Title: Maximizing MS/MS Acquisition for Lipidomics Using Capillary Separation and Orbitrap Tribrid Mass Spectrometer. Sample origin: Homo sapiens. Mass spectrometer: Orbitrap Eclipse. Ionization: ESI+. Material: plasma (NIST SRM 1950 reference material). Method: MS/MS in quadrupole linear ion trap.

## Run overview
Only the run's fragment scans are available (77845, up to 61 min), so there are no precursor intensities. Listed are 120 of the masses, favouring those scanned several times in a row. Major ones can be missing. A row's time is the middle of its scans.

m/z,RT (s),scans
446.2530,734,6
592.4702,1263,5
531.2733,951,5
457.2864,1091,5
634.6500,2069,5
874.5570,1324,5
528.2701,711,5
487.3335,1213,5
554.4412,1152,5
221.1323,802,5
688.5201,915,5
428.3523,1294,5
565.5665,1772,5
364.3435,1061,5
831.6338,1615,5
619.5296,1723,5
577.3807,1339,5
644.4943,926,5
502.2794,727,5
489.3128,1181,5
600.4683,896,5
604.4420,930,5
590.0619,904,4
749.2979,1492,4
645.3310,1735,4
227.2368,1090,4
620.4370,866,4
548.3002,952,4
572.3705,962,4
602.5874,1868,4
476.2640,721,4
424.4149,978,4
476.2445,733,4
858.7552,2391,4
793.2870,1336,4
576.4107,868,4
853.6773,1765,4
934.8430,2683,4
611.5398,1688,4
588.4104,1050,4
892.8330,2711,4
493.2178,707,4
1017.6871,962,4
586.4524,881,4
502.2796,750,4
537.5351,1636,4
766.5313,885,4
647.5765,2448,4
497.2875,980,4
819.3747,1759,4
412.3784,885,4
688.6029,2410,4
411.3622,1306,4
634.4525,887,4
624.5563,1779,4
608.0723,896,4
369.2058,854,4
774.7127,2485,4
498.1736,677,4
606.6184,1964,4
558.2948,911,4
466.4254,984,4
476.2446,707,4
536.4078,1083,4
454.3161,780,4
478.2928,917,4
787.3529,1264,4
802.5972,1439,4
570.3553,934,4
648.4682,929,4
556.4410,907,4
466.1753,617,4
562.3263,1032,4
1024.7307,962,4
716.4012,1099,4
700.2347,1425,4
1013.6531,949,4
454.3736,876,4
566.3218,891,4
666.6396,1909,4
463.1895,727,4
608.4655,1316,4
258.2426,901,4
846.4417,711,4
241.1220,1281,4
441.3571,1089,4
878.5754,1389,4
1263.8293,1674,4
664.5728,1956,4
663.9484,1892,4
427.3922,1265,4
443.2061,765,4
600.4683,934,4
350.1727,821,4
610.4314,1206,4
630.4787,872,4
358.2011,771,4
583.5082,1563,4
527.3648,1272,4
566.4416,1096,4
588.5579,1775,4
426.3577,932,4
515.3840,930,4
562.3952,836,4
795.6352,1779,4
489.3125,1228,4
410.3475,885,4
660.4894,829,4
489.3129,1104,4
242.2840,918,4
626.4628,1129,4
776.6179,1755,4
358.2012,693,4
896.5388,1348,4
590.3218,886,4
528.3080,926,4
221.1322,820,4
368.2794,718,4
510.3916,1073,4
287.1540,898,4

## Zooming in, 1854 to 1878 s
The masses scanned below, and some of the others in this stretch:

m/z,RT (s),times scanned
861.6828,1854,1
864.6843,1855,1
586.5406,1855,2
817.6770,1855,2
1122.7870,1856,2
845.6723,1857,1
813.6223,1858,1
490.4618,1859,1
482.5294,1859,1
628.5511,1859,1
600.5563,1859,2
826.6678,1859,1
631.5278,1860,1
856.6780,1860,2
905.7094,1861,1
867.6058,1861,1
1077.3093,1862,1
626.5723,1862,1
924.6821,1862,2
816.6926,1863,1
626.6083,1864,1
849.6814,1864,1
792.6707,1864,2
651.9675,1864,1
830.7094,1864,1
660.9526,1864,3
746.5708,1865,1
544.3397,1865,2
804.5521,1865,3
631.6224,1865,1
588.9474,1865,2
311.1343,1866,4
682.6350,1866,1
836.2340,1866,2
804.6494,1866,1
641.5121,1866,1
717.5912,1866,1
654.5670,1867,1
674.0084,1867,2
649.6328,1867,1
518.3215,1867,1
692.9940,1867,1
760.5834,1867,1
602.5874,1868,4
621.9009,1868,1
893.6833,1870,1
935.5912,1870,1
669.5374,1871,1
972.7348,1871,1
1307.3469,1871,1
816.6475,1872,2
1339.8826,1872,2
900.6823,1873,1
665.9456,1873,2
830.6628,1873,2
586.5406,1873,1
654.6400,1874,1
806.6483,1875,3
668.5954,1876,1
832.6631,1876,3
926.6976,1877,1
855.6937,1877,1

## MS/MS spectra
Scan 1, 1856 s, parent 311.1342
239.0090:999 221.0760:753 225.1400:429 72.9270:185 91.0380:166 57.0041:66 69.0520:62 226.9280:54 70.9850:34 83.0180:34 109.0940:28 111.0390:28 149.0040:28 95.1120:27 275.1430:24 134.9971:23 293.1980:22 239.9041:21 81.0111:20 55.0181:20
Reads as siloxane background ion. This scan alone may not settle the call.

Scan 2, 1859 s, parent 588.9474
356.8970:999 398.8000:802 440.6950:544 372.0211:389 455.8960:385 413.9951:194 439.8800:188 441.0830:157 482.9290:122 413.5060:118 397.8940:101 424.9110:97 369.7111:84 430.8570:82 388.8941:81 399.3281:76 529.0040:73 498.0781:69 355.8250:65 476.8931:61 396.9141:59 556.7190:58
Reads as inorganic or metal-containing ion.

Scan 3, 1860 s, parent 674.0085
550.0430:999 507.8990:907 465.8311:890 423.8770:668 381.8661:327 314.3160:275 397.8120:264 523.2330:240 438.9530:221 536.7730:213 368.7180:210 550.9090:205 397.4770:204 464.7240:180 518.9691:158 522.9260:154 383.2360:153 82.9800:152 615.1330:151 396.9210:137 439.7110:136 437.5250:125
Reads as inorganic or metal-containing ion.

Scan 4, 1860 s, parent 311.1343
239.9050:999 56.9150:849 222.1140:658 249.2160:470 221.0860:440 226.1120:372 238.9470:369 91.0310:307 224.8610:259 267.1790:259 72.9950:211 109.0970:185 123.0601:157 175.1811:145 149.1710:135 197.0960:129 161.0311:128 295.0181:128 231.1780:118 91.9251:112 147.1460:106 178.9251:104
Reads as siloxane background ion. This scan alone may not settle the call.

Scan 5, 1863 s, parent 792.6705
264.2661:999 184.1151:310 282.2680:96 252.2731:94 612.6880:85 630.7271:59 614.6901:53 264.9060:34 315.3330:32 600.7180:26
Best ion formula, uncertain: C48H90NO7+.

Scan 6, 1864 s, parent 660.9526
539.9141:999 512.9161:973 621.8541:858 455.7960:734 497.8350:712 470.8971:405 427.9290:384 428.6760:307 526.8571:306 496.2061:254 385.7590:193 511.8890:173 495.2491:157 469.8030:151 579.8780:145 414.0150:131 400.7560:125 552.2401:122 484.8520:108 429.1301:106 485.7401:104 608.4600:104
Reads as inorganic or metal-containing ion.

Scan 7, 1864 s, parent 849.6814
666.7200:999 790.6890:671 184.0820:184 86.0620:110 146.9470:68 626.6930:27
Composition C48H95N2NaO6P+; not identified further. This scan alone may not settle the call.

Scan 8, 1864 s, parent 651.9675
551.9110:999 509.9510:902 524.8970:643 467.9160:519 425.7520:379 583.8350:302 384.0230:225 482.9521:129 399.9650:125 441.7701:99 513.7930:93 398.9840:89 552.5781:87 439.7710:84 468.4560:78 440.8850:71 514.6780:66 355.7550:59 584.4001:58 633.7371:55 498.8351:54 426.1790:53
Reads as inorganic or metal-containing ion.

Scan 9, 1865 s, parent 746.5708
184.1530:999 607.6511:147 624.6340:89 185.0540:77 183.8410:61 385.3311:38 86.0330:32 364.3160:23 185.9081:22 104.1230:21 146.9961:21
Best ion formula, uncertain: C41H81NO8P+. This scan alone may not settle the call. Some main peaks are unassigned, so the spectrum may be mixed.

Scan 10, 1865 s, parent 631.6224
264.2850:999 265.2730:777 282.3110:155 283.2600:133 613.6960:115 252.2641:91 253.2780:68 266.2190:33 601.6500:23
Best ion formula, uncertain: C42H80NO2+. The selected precursor is its M+1 isotope peak.

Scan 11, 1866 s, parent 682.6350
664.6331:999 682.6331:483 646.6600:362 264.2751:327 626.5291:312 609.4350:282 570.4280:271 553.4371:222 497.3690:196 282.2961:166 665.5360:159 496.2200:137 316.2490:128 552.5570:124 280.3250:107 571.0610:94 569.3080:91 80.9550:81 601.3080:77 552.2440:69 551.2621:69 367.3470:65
Best ion formula, uncertain: C42H84NO5+. Some main peaks are unassigned, so the spectrum may be mixed.

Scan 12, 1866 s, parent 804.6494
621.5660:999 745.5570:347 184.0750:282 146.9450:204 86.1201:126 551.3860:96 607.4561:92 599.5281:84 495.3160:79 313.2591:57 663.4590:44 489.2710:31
Best ion formula, uncertain: C45H91NO8P+. This scan alone may not settle the call.
Assigned peaks: 184.0750 C12H10NO+

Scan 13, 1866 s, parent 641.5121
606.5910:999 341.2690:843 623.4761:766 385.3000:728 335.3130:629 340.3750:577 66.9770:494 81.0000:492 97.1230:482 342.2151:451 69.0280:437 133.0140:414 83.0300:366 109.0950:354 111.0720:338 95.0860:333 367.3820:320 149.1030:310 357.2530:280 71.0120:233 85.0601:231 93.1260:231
Best ion formula, uncertain: C39H70NaO5+. This ion alone may not settle the call.

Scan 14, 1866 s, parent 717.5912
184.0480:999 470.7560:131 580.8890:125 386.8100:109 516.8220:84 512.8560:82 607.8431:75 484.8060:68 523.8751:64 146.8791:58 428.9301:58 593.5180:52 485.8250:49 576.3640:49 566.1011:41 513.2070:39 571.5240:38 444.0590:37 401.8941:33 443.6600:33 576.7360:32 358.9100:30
Best ion formula, uncertain: C40H82N2O6P+.

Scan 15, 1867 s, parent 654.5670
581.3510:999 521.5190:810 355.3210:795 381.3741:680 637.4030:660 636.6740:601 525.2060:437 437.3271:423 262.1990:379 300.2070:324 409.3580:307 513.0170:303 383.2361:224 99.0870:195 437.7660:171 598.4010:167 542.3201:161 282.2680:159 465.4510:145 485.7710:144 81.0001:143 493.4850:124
Best ion formula, uncertain: C39H76NO6+. This ion alone may not settle the call.

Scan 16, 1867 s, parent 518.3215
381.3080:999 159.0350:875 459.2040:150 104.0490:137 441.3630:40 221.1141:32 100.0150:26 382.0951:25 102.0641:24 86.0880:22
Best ion formula, uncertain: C24H50NNaO7P+. This ion alone may not settle the call.

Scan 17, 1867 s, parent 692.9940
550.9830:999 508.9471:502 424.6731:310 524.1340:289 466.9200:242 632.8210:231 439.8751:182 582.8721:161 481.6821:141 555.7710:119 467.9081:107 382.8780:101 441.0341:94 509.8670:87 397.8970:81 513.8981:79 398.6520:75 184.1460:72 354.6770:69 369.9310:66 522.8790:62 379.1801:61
Reads as inorganic or metal-containing ion.

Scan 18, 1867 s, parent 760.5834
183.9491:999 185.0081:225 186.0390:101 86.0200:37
Best ion formula, uncertain: C42H83NO8P+. Some main peaks are unassigned, so the spectrum may be mixed.

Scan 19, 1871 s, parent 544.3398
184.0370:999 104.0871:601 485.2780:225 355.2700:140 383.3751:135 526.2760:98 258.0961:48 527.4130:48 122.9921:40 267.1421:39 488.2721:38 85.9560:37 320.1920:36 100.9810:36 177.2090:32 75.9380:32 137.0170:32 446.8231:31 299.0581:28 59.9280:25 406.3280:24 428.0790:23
Best ion formula, uncertain: C26H52NNaO7P+. This ion alone may not settle the call.

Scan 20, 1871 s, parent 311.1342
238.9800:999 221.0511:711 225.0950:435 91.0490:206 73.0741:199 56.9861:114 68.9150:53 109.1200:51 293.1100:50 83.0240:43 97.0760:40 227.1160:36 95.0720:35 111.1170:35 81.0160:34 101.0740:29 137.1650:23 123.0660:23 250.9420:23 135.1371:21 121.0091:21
Reads as siloxane background ion. This scan alone may not settle the call.

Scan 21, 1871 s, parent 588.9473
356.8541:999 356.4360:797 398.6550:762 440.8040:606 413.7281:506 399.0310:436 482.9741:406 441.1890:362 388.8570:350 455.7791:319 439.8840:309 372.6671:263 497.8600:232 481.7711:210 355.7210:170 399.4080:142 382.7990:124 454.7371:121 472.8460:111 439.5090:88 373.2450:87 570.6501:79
Reads as inorganic or metal-containing ion.

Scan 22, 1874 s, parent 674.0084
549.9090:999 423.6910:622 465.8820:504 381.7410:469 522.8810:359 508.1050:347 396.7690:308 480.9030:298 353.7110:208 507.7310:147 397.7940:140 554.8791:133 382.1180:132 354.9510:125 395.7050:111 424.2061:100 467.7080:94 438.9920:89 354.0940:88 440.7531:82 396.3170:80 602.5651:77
Reads as inorganic or metal-containing ion.

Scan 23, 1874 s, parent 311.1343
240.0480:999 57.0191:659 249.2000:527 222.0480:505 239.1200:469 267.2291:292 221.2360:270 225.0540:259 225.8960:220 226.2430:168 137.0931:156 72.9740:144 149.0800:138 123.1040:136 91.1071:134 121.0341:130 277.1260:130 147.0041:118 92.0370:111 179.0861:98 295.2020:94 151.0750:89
Reads as siloxane background ion. This scan alone may not settle the call.

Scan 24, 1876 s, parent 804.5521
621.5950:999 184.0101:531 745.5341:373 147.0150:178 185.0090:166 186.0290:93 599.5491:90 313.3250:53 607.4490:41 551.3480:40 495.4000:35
Composition C44H80NNaO8P+; not identified further. This scan alone may not settle the call.

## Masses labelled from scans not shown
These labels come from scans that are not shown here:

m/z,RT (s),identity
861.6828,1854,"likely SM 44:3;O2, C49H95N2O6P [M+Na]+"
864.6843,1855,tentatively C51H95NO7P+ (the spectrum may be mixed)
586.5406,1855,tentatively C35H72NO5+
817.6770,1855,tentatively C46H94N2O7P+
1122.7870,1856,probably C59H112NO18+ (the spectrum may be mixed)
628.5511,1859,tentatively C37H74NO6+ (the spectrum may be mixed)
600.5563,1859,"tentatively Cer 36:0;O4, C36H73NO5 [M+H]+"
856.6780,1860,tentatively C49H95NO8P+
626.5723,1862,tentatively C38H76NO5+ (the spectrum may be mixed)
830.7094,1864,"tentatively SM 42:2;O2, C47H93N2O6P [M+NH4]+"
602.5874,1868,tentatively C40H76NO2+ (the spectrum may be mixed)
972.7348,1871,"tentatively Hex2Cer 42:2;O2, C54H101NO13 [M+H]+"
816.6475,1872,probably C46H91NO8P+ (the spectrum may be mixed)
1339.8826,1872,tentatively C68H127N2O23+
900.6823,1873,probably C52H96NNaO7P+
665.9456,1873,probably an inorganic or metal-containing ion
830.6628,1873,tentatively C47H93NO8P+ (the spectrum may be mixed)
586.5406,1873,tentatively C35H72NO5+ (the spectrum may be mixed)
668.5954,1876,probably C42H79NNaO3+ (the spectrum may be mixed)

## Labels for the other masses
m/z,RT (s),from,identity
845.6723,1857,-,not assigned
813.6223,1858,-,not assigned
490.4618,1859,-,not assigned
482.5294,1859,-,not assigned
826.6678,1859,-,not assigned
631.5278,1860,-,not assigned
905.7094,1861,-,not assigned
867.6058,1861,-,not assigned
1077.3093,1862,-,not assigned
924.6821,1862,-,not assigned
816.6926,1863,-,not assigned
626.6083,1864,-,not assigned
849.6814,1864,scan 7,probably C48H95N2NaO6P+
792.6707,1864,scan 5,tentatively C48H90NO7+
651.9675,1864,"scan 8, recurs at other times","probably an inorganic or metal-containing ion (perhaps background, or a peak's tail)"
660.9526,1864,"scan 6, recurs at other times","probably an inorganic or metal-containing ion (perhaps background, or a peak's tail)"
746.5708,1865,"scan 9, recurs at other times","tentatively C41H81NO8P+ (the spectrum may be mixed) (perhaps background, or a peak's tail)"
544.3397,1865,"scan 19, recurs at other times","tentatively C26H52NNaO7P+ (perhaps background, or a peak's tail)"
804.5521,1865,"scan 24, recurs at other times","probably C44H80NNaO8P+ (perhaps background, or a peak's tail)"
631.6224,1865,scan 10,perhaps an isotope peak of C42H80NO2+
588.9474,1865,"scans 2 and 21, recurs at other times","probably an inorganic or metal-containing ion (perhaps background, or a peak's tail)"
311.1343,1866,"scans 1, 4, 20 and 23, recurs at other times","probably a siloxane background ion (perhaps background, or a peak's tail)"
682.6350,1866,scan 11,tentatively C42H84NO5+ (the spectrum may be mixed)
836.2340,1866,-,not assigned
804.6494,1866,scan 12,tentatively C45H91NO8P+
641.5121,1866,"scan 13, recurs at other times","tentatively C39H70NaO5+ (perhaps background, or a peak's tail)"
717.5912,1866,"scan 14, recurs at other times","tentatively C40H82N2O6P+ (perhaps background, or a peak's tail)"
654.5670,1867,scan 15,tentatively C39H76NO6+
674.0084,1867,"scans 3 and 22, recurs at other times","probably an inorganic or metal-containing ion (perhaps background, or a peak's tail)"
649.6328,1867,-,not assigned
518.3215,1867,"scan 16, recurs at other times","tentatively C24H50NNaO7P+ (perhaps background, or a peak's tail)"
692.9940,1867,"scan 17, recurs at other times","probably an inorganic or metal-containing ion (perhaps background, or a peak's tail)"
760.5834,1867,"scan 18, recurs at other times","tentatively C42H83NO8P+ (the spectrum may be mixed) (perhaps background, or a peak's tail)"
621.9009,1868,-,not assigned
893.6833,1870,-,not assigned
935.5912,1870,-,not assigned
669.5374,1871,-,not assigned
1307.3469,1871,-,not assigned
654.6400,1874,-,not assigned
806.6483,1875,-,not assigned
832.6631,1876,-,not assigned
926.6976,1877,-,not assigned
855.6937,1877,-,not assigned